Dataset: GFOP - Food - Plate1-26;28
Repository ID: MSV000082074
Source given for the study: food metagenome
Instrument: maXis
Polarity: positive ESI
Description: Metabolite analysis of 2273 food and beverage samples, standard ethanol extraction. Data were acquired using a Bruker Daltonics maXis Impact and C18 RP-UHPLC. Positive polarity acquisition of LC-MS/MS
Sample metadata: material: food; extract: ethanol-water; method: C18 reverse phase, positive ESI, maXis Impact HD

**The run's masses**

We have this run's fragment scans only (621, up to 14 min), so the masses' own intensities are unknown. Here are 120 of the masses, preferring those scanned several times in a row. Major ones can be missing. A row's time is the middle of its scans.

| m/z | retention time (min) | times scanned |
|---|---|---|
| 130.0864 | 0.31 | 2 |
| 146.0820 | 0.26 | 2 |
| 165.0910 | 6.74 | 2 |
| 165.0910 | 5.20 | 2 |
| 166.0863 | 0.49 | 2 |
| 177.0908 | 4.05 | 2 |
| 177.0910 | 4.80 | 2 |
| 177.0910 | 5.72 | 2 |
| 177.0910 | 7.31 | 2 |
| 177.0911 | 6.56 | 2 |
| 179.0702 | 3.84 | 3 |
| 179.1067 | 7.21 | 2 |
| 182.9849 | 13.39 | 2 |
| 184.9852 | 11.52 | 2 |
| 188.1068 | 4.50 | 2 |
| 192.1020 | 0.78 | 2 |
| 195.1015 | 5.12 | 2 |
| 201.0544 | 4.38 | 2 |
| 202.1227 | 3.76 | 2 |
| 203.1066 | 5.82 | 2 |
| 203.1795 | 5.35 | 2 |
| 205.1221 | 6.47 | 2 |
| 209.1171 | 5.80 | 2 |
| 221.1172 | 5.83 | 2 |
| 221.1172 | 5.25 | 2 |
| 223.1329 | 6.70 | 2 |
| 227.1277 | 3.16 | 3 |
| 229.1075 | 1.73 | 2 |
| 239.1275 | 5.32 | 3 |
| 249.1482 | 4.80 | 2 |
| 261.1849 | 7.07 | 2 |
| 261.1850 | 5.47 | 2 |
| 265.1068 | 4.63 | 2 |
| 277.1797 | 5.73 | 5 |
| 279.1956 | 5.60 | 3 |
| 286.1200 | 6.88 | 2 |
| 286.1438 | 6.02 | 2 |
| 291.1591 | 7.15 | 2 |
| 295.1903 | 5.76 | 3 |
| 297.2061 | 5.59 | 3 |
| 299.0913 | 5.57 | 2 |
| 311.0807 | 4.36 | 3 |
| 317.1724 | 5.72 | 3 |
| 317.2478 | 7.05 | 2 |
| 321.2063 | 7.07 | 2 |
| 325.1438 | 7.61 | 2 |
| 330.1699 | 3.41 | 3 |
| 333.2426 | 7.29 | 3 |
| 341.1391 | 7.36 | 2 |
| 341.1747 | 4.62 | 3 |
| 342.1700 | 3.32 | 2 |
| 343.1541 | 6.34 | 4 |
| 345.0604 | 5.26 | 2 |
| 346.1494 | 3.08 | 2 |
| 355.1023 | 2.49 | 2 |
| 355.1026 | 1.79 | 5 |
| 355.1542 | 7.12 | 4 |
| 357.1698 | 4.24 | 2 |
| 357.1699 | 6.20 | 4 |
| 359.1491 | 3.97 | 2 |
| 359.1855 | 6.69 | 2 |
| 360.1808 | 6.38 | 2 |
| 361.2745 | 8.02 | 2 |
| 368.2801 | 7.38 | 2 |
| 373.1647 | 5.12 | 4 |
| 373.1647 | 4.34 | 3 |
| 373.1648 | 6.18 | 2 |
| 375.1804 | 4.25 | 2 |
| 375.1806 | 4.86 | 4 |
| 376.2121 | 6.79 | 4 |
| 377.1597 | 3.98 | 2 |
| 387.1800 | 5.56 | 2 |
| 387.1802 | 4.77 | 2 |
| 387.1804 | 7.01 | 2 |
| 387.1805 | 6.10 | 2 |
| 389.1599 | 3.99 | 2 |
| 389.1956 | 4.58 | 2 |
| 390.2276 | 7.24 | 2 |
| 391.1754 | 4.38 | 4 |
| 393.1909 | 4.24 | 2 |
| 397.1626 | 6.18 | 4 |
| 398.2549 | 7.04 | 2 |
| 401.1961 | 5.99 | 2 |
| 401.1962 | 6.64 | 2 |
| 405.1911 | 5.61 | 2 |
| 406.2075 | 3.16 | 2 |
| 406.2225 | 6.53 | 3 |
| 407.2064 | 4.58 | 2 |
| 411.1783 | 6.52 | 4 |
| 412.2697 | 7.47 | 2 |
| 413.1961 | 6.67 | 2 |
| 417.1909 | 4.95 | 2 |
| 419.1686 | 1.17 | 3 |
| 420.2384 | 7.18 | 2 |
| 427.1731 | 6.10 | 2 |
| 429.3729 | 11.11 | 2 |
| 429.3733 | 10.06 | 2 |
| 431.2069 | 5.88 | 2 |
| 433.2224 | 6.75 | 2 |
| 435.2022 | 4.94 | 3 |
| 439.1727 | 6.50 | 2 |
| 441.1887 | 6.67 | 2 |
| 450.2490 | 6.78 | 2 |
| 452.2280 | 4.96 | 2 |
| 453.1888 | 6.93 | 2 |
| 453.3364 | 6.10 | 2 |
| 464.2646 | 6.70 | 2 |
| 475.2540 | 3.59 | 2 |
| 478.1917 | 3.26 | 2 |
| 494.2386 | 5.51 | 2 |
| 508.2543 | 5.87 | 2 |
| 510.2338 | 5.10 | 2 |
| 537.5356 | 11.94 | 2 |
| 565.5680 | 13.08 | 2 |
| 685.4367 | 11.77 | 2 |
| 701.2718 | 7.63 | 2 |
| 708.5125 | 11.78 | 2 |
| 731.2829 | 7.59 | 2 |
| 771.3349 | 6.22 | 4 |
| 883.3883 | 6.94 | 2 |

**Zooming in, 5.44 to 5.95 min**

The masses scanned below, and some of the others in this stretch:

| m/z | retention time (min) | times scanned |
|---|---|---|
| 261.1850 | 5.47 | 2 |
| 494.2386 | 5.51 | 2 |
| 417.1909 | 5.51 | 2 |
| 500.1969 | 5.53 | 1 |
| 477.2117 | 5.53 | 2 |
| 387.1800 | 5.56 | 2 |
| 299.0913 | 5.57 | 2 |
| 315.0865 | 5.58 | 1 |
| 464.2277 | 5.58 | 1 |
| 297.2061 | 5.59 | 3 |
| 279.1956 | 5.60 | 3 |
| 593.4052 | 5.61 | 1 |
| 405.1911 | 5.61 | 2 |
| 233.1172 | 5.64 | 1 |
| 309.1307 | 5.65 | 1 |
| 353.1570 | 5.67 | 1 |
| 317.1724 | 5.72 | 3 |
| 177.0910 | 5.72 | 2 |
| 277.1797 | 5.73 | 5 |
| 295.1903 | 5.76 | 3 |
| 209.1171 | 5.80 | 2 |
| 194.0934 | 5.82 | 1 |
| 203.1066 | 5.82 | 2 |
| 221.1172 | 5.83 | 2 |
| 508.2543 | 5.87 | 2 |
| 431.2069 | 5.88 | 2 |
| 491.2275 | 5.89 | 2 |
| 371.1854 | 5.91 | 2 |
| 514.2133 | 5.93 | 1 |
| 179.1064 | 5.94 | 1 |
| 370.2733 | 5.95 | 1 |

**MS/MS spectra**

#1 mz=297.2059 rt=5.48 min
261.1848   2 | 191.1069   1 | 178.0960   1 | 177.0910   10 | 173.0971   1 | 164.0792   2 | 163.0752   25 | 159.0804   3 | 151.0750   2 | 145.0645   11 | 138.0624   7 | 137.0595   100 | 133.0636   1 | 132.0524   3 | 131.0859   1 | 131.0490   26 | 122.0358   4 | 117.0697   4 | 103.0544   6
[M+H]+ of C17H28O4; a weak lead is [6]-Gingerdiol, CCCCCC(O)CC(O)CCc1ccc(O)c(OC)c1 or something close to it. Class: Phenols.
Assigned peaks:
103.0544 = C8H7+
131.0490 = C9H7O+
145.0645 = C10H9O+
163.0752 = C10H11O2+

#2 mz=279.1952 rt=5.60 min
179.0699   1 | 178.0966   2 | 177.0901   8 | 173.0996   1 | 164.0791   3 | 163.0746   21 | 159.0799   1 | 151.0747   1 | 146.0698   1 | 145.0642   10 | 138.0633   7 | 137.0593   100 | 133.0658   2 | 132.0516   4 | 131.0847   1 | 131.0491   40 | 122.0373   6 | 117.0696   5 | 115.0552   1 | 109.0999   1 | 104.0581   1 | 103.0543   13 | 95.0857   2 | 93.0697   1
Comes out with scan 1, and the two masses fit one molecule, C17H28O4, as [M+H]+ there and [M+H-H2O]+ here. That would make the ion C17H27O3+.
Candidates, with the chance of each:
Paradol, CCCCCCCC(=O)CCc1ccc(O)c(OC)c1 as [M+H]+: 0.34
1-(4-hydroxy-3-methoxyphenyl)decan-5-one, CCCCCC(=O)CCCCc1ccc(O)c(OC)c1 as [M+H]+: 0.11
[6]-Gingerdiol, CCCCCC(O)CC(O)CCc1ccc(O)c(OC)c1 as [M+H-H2O]+: 0.08
other: 0.47
Assigned peaks:
103.0543 = C8H7+
117.0696 = C9H9+
131.0491 = C9H7O+
145.0642 = C10H9O+
163.0746 = C10H11O2+
177.0901 = C11H13O2+

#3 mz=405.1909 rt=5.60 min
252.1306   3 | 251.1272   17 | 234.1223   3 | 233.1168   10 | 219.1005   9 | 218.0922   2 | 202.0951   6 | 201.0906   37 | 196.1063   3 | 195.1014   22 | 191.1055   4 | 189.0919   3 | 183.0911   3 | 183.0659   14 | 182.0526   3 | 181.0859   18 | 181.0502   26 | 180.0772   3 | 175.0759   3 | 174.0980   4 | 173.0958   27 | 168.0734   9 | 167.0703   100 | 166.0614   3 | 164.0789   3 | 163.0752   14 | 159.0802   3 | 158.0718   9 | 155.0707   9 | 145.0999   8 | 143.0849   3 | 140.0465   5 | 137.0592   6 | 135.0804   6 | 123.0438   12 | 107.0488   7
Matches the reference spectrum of Fragransin B2. Formula C22H28O7, ion [M+H]+, structure COc1cc(C2OC(c3cc(OC)c(O)c(OC)c3)C(C)C2C)cc(OC)c1O. Belongs to Lignans, neolignans and related compounds / Furanoid lignans.
Assigned peaks:
107.0488 = C7H7O+
123.0438 = C7H7O2+
135.0804 = C9H11O+
143.0849 = C11H11+
155.0707 = C8H11O3+
159.0802 = C11H11O+
163.0752 = C10H11O2+
167.0703 = C9H11O3+
173.0958 = C12H13O+
181.0502 = C9H9O4+
181.0859 = C10H13O3+
183.0659 = C9H11O4+
195.1014 = C11H15O3+
201.0906 = C13H13O2+
219.1005 = C13H15O3+
233.1168 = C14H17O3+
251.1272 = C14H19O4+

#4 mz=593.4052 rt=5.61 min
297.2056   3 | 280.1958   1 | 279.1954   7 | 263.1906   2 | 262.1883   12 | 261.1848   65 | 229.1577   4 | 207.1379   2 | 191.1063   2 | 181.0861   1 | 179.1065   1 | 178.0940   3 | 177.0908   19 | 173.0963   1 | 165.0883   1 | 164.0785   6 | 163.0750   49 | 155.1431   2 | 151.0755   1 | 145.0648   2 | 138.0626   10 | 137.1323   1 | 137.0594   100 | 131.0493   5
Elutes with scan 1, and the two masses fit one molecule, C17H28O4, as [M+H]+ there and [2M+H]+ here. The ion is then C34H57O8+.
Assigned peaks:
131.0493 = C9H7O+
163.0750 = C10H11O2+
177.0908 = C11H13O2+
261.1848 = C17H25O2+
279.1954 = C17H27O3+

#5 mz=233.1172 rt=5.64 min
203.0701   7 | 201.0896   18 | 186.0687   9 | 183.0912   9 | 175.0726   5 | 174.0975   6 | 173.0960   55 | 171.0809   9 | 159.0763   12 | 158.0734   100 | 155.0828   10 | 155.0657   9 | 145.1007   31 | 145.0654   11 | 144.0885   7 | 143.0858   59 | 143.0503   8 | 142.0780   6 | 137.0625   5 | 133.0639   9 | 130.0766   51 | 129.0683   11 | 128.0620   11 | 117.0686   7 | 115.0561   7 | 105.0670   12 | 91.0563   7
[M+H]+ of C14H16O3; a weak lead is Dihydrokavain, COC1=CC(=O)OC(CCc2ccccc2)C1 or something close to it. This scan alone may not settle the call.
Candidates for C14H16O3 [M+H]+, with the chance of each:
Dihydrokavain, COC1=CC(=O)OC(CCc2ccccc2)C1: 0.41
4-methoxy-5-methyl-5-(2-phenylethyl)furan-2-one, COC1=CC(=O)OC1(C)CCc1ccccc1: 0.09
3-methoxy-2-(3-phenylpropyl)-2H-furan-5-one, COC1=CC(=O)OC1CCCc1ccccc1: 0.06
other: 0.44
Assigned peaks:
128.0620 = C10H8+•
133.0639 = C9H9O+
143.0858 = C11H11+
145.0654 = C10H9O+
145.1007 = C11H13+
158.0734 = C11H10O+•
171.0809 = C12H11O+
173.0960 = C12H13O+
203.0701 = C12H11O3+

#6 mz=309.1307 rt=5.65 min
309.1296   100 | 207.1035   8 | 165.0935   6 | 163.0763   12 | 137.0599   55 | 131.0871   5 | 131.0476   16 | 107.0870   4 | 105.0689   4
Tentatively C=C(C)C(=O)OCCOCCOCCOC(=O)C(=C)C (C14H22O6, [M+Na]+). Another ion of the same compound would help confirm this.
Assigned peaks:
105.0689 = C8H9+
131.0476 = C7H8NaO+
309.1296 = C14H22NaO6+ precursor

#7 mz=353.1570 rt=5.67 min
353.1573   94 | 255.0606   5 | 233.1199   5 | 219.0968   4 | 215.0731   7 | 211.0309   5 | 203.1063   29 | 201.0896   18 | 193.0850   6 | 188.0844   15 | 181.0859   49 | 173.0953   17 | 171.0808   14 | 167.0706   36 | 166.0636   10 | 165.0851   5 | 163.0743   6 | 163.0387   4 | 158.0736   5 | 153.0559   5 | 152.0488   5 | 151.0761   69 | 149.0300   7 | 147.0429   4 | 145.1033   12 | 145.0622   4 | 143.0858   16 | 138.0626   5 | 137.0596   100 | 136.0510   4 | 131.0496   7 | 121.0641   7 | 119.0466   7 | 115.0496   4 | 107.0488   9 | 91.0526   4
Fragments with one fitting formula: 167.0706 C9H11O3+, 143.0858 C11H11+, 107.0488 C7H7O+.

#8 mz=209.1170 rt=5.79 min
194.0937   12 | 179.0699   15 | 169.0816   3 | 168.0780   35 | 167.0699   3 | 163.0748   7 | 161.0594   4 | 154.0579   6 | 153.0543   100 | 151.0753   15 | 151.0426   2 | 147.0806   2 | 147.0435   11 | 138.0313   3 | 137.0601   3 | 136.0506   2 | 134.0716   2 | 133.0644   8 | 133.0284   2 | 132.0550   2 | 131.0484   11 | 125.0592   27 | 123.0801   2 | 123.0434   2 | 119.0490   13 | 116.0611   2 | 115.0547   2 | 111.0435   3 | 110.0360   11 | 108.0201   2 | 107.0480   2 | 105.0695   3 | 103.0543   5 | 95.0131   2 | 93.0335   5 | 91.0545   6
Likely formula C12H16O3 ([M+H]+, ion C12H17O3+).
Candidates for C12H16O3 [M+H]+, with the chance of each:
Elemicin, C=CCc1cc(OC)c(OC)c(OC)c1: 0.55
gamma-Asarone, C=CCc1cc(OC)c(OC)cc1OC: 0.20
other: 0.25
Assigned peaks:
91.0545 = C7H7+
93.0335 = C6H5O+
103.0543 = C8H7+
110.0360 = C6H6O2+•
119.0490 = C8H7O+
125.0592 = C7H9O2+
131.0484 = C9H7O+
133.0644 = C9H9O+
147.0435 = C9H7O2+
151.0753 = C9H11O2+
153.0543 = C8H9O3+
163.0748 = C10H11O2+
168.0780 = C9H12O3+•
179.0699 = C10H11O3+
194.0937 = C11H14O3+•

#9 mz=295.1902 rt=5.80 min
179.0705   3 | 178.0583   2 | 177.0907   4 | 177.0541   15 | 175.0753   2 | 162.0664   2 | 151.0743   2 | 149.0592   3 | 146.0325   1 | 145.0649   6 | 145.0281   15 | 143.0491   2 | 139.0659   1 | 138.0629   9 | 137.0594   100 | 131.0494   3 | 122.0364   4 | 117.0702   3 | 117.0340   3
Likely formula C17H26O4 ([M+H]+, ion C17H27O4+). Class: Phenols.
Candidates for C17H26O4 [M+H]+, with the chance of each:
6-Gingerol, CCCCCC(O)CC(=O)CCc1ccc(O)c(OC)c1: 0.20
other: 0.80
Assigned peaks:
145.0281 = C9H5O2+
145.0649 = C10H9O+
177.0907 = C11H13O2+

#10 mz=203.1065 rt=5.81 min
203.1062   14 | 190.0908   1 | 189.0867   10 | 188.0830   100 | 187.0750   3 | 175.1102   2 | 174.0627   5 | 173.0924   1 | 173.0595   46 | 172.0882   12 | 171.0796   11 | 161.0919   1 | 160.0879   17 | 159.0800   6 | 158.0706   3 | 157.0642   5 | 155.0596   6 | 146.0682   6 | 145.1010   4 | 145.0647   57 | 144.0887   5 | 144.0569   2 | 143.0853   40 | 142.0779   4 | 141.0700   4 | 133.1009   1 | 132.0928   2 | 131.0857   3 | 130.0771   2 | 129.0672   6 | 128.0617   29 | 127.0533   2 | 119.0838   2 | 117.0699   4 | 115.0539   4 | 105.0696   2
The ion is C13H15O2+. Class: Naphthalenes.
Assigned peaks:
117.0699 = C9H9+
128.0617 = C10H8+•
143.0853 = C11H11+
145.0647 = C10H9O+
145.1010 = C11H13+
157.0642 = C11H9O+
159.0800 = C11H11O+
160.0879 = C11H12O+•
171.0796 = C12H11O+
172.0882 = C12H12O+•
173.0595 = C11H9O2+
188.0830 = C12H12O2+•
203.1062 = C13H15O2+ precursor

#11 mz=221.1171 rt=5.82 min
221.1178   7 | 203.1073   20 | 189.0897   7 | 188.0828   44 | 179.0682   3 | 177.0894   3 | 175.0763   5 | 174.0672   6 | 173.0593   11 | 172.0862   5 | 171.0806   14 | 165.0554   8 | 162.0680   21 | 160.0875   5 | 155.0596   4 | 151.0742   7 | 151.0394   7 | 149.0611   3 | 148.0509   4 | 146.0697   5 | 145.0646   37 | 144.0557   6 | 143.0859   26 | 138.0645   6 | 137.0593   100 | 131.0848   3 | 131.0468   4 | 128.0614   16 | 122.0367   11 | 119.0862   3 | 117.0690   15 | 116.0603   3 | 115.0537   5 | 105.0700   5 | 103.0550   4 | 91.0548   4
The ion is C13H17O3+.
Assigned peaks:
91.0548 = C7H7+
105.0700 = C8H9+
115.0537 = C9H7+
117.0690 = C9H9+
122.0367 = C7H6O2+•
128.0614 = C10H8+•
143.0859 = C11H11+
145.0646 = C10H9O+
151.0394 = C8H7O3+
162.0680 = C10H10O2+•
165.0554 = C9H9O3+
171.0806 = C12H11O+
173.0593 = C11H9O2+
188.0828 = C12H12O2+•
203.1073 = C13H15O2+
221.1178 = C13H17O3+ precursor

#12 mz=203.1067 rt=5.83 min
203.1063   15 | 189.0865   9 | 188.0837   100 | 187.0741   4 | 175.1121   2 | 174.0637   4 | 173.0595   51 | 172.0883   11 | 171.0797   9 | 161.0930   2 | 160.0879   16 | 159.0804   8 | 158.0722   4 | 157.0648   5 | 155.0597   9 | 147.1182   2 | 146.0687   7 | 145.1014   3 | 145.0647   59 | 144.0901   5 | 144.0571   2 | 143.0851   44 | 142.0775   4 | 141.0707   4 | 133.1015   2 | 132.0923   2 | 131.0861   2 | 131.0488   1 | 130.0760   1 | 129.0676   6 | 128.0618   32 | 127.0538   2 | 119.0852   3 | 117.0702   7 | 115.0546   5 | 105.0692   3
The ion is C13H15O2+. Class: Naphthalenes.
Assigned peaks:
115.0546 = C9H7+
117.0702 = C9H9+
128.0618 = C10H8+•
143.0851 = C11H11+
145.0647 = C10H9O+
157.0648 = C11H9O+
159.0804 = C11H11O+
160.0879 = C11H12O+•
171.0797 = C12H11O+
172.0883 = C12H12O+•
173.0595 = C11H9O2+
188.0837 = C12H12O2+•
203.1063 = C13H15O2+ precursor

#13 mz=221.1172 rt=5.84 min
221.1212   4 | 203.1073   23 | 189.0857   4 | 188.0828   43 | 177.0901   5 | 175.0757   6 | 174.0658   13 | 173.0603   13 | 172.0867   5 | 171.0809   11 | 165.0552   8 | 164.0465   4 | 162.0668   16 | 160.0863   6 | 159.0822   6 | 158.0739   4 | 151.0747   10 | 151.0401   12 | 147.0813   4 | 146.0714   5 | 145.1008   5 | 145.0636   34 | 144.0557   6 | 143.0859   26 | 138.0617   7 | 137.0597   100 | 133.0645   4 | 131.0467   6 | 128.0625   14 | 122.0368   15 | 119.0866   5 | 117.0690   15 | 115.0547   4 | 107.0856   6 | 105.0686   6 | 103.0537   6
Likely formula C13H16O3 ([M+H]+, ion C13H17O3+).
Candidates for C13H16O3 [M+H]+, with the chance of each:
COc1cc2c(cc1O)C(=O)C(C)C(C)C2: 0.11
COc1cc2c(cc1O)CC(C)C(C)C2=O: 0.04
other: 0.85
Assigned peaks:
103.0537 = C8H7+
107.0856 = C8H11+
117.0690 = C9H9+
122.0368 = C7H6O2+•
128.0625 = C10H8+•
143.0859 = C11H11+
145.1008 = C11H13+
151.0747 = C9H11O2+
162.0668 = C10H10O2+•
165.0552 = C9H9O3+
171.0809 = C12H11O+
173.0603 = C11H9O2+
175.0757 = C11H11O2+
177.0901 = C11H13O2+
188.0828 = C12H12O2+•
203.1073 = C13H15O2+

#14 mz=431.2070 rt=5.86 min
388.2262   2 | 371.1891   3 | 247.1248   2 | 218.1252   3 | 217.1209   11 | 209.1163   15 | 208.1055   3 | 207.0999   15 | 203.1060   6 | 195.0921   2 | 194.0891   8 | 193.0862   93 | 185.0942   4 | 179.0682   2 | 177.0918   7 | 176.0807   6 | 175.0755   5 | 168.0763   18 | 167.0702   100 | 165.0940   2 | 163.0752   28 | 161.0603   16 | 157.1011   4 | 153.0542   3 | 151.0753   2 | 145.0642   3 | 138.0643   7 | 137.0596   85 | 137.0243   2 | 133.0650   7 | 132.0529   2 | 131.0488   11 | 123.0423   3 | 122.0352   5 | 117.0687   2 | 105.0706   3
The ion is C24H31O7+. Class: Diarylheptanoids.
Assigned peaks:
131.0488 = C9H7O+
133.0650 = C9H9O+
161.0603 = C10H9O2+
163.0752 = C10H11O2+
167.0702 = C9H11O3+
175.0755 = C11H11O2+
177.0918 = C11H13O2+
193.0862 = C11H13O3+
203.1060 = C13H15O2+
209.1163 = C12H17O3+

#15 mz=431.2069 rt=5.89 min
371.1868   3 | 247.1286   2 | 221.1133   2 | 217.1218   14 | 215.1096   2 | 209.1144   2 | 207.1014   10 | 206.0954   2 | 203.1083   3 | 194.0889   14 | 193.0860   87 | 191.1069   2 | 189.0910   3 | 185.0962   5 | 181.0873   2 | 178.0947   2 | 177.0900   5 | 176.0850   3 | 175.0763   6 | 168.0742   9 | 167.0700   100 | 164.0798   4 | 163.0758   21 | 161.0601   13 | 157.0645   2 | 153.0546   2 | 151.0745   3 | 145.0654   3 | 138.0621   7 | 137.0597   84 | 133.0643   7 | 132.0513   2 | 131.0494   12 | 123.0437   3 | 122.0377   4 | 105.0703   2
The ion is C24H31O7+.
Assigned peaks:
131.0494 = C9H7O+
133.0643 = C9H9O+
161.0601 = C10H9O2+
163.0758 = C10H11O2+
167.0700 = C9H11O3+
177.0900 = C11H13O2+
185.0962 = C13H13O+
193.0860 = C11H13O3+
207.1014 = C12H15O3+
217.1218 = C14H17O2+

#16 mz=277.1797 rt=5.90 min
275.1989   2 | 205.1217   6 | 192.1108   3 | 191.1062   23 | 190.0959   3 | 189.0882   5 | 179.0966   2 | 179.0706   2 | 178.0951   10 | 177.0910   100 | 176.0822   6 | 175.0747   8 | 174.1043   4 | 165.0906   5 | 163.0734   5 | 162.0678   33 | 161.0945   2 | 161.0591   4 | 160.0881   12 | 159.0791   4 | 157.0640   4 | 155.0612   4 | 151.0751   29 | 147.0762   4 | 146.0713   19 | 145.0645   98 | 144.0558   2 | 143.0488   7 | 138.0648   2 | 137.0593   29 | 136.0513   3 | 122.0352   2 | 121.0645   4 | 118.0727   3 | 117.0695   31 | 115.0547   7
Appears at about the same time as scan 9, and together they fit one molecule, C17H26O4, as [M+H]+ there and [M+H-H2O]+ here. So this ion is probably C17H25O3+.
Assigned peaks:
115.0547 = C9H7+
117.0695 = C9H9+
121.0645 = C8H9O+
143.0488 = C10H7O+
145.0645 = C10H9O+
151.0751 = C9H11O2+
160.0881 = C11H12O+•
161.0591 = C10H9O2+
162.0678 = C10H10O2+•
165.0906 = C10H13O2+
175.0747 = C11H11O2+
177.0910 = C11H13O2+
191.1062 = C12H15O2+
205.1217 = C13H17O2+

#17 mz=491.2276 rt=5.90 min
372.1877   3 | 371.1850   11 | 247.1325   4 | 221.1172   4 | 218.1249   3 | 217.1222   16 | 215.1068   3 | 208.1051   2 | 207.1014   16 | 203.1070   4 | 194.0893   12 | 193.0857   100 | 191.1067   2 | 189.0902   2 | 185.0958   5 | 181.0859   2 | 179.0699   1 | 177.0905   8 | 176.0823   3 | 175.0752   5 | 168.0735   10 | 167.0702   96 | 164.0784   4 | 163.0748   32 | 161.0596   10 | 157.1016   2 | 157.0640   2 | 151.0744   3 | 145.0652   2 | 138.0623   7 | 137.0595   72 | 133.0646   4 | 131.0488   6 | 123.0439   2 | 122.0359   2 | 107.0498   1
Tentatively COc1cc(CCC(CC(CCc2cc(OC)c(O)c(OC)c2)OC(C)=O)OC(C)=O)ccc1O (C26H34O9, [M+H]+). Class: Diarylheptanoids.
Candidates for C26H34O9 [M+H]+, with the chance of each:
COc1cc(CCC(CC(CCc2cc(OC)c(O)c(OC)c2)OC(C)=O)OC(C)=O)ccc1O: 0.67
other: 0.33
Assigned peaks:
131.0488 = C9H7O+
133.0646 = C9H9O+
161.0596 = C10H9O2+
163.0748 = C10H11O2+
167.0702 = C9H11O3+
175.0752 = C11H11O2+
177.0905 = C11H13O2+
185.0958 = C13H13O+
193.0857 = C11H13O3+
203.1070 = C13H15O2+
207.1014 = C12H15O3+
217.1222 = C14H17O2+
247.1325 = C15H19O3+
371.1850 = C22H27O5+

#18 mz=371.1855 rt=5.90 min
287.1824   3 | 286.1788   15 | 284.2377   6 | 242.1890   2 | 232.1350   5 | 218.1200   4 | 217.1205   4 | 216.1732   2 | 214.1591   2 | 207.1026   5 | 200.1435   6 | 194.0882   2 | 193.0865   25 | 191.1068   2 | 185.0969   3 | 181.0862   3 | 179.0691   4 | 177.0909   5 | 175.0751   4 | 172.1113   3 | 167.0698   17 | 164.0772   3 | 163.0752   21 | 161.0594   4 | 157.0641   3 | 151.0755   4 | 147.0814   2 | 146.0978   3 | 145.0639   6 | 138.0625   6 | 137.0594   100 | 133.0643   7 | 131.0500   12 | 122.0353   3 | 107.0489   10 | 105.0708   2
The ion is C22H27O5+.
Assigned peaks:
107.0489 = C7H7O+
131.0500 = C9H7O+
133.0643 = C9H9O+
145.0639 = C10H9O+
151.0755 = C9H11O2+
161.0594 = C10H9O2+
163.0752 = C10H11O2+
167.0698 = C9H11O3+
177.0909 = C11H13O2+
193.0865 = C11H13O3+

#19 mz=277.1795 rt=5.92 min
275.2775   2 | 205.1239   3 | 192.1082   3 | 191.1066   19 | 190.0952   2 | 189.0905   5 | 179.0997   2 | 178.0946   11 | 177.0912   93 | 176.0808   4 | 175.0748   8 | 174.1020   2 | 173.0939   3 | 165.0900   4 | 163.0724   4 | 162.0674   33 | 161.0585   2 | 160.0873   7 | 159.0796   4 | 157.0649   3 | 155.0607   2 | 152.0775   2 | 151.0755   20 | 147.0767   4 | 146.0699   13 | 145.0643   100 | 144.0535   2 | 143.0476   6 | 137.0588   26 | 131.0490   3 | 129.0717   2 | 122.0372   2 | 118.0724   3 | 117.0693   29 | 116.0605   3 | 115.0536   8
Elutes with scan 9, and the two masses fit one molecule, C17H26O4, as [M+H]+ there and [M+H-H2O]+ here. So this ion is probably C17H25O3+.
Assigned peaks:
115.0536 = C9H7+
117.0693 = C9H9+
145.0643 = C10H9O+
151.0755 = C9H11O2+
162.0674 = C10H10O2+•
175.0748 = C11H11O2+
177.0912 = C11H13O2+
189.0905 = C12H13O2+
191.1066 = C12H15O2+

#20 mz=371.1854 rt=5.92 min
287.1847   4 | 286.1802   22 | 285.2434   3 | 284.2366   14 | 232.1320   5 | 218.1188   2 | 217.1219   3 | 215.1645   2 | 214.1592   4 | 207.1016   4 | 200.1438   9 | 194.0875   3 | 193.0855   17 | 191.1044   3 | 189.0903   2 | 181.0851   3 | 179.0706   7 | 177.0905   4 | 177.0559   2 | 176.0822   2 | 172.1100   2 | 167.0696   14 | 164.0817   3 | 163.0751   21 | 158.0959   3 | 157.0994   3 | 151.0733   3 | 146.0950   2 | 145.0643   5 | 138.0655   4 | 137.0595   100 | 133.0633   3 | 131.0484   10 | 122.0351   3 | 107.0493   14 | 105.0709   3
The ion is C22H27O5+.
Assigned peaks:
107.0493 = C7H7O+
131.0484 = C9H7O+
145.0643 = C10H9O+
163.0751 = C10H11O2+
167.0696 = C9H11O3+
177.0905 = C11H13O2+
179.0706 = C10H11O3+
193.0855 = C11H13O3+

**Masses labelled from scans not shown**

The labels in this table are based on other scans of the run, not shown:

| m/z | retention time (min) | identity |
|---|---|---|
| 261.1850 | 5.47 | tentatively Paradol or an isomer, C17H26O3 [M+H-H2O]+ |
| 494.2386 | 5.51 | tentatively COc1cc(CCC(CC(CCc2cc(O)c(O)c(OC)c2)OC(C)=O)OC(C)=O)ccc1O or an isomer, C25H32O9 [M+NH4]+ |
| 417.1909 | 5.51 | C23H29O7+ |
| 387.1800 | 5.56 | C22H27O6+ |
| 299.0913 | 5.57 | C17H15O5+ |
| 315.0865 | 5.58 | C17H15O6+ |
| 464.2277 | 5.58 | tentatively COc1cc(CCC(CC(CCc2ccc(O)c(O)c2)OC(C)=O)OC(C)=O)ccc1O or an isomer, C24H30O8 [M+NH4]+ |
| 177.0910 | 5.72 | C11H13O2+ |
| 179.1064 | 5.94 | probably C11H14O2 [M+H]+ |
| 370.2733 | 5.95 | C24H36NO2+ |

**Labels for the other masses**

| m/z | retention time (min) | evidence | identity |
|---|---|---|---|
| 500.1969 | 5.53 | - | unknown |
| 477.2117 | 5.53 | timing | probably [M+H]+ of the molecule that gives 494.2386 (C25H32O9) |
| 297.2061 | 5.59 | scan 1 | tentatively [6]-Gingerdiol or an isomer, C17H28O4 [M+H]+ |
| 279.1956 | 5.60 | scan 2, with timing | probably [M+H-H2O]+ of the molecule that gives 297.2061 (tentatively [6]-Gingerdiol or an isomer) |
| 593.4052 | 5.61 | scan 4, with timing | probably [2M+H]+ of the molecule that gives 297.2061 (tentatively [6]-Gingerdiol or an isomer) |
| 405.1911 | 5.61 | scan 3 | putatively Fragransin B2, C22H28O7 [M+H]+ |
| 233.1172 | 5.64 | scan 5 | tentatively Dihydrokavain or an isomer, C14H16O3 [M+H]+ |
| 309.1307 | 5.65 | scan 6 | tentatively C=C(C)C(=O)OCCOCCOCCOC(=O)C(=C)C, C14H22O6 [M+Na]+, usually a lab contaminant |
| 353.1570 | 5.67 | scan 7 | unknown |
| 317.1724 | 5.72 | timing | probably [M+Na]+ of the molecule that gives 295.1903 (C17H26O4) |
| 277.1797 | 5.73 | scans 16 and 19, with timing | probably [M+H-H2O]+ of the molecule that gives 295.1903 (C17H26O4) |
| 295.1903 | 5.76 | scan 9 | probably C17H26O4 [M+H]+ |
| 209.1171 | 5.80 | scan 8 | probably C12H16O3 [M+H]+ |
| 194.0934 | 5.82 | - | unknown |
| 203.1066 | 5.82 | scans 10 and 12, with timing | probably [M+H-H2O]+ of the molecule that gives 221.1172 (C13H16O3) |
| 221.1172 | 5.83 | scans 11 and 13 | probably C13H16O3 [M+H]+ |
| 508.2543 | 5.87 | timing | probably [M+NH4]+ of the molecule that gives 491.2275 (C26H34O9) |
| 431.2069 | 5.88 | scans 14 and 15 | C24H31O7+ |
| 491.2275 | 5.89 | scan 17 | tentatively COc1cc(CCC(CC(CCc2cc(OC)c(O)c(OC)c2)OC(C)=O)OC(C)=O)ccc1O, C26H34O9 [M+H]+ |
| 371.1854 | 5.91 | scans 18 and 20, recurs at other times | C22H27O5+ (perhaps background, or a peak's tail) |
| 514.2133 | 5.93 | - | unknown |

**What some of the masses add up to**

- At 5.51 min, 2 masses probably come from one molecule, tentatively COc1cc(CCC(CC(CCc2cc(O)c(O)c(OC)c2)OC(C)=O)OC(C)=O)ccc1O or an isomer (C25H32O9): 494.2386 [M+NH4]+ and 477.2117 [M+H]+.
- At 5.59 min, 3 masses probably come from one molecule, tentatively [6]-Gingerdiol or an isomer (C17H28O4): 297.2061 [M+H]+, 279.1956 [M+H-H2O]+ and 593.4052 [2M+H]+.
- At 5.76 min, 3 masses probably come from one molecule, C17H26O4: 295.1903 [M+H]+, 317.1724 [M+Na]+ and 277.1797 [M+H-H2O]+.
- At 5.83 min, 2 masses probably come from one molecule, C13H16O3: 221.1172 [M+H]+ and 203.1066 [M+H-H2O]+.
- At 5.89 min, 2 masses probably come from one molecule, tentatively COc1cc(CCC(CC(CCc2cc(OC)c(O)c(OC)c2)OC(C)=O)OC(C)=O)ccc1O (C26H34O9): 491.2275 [M+H]+ and 508.2543 [M+NH4]+.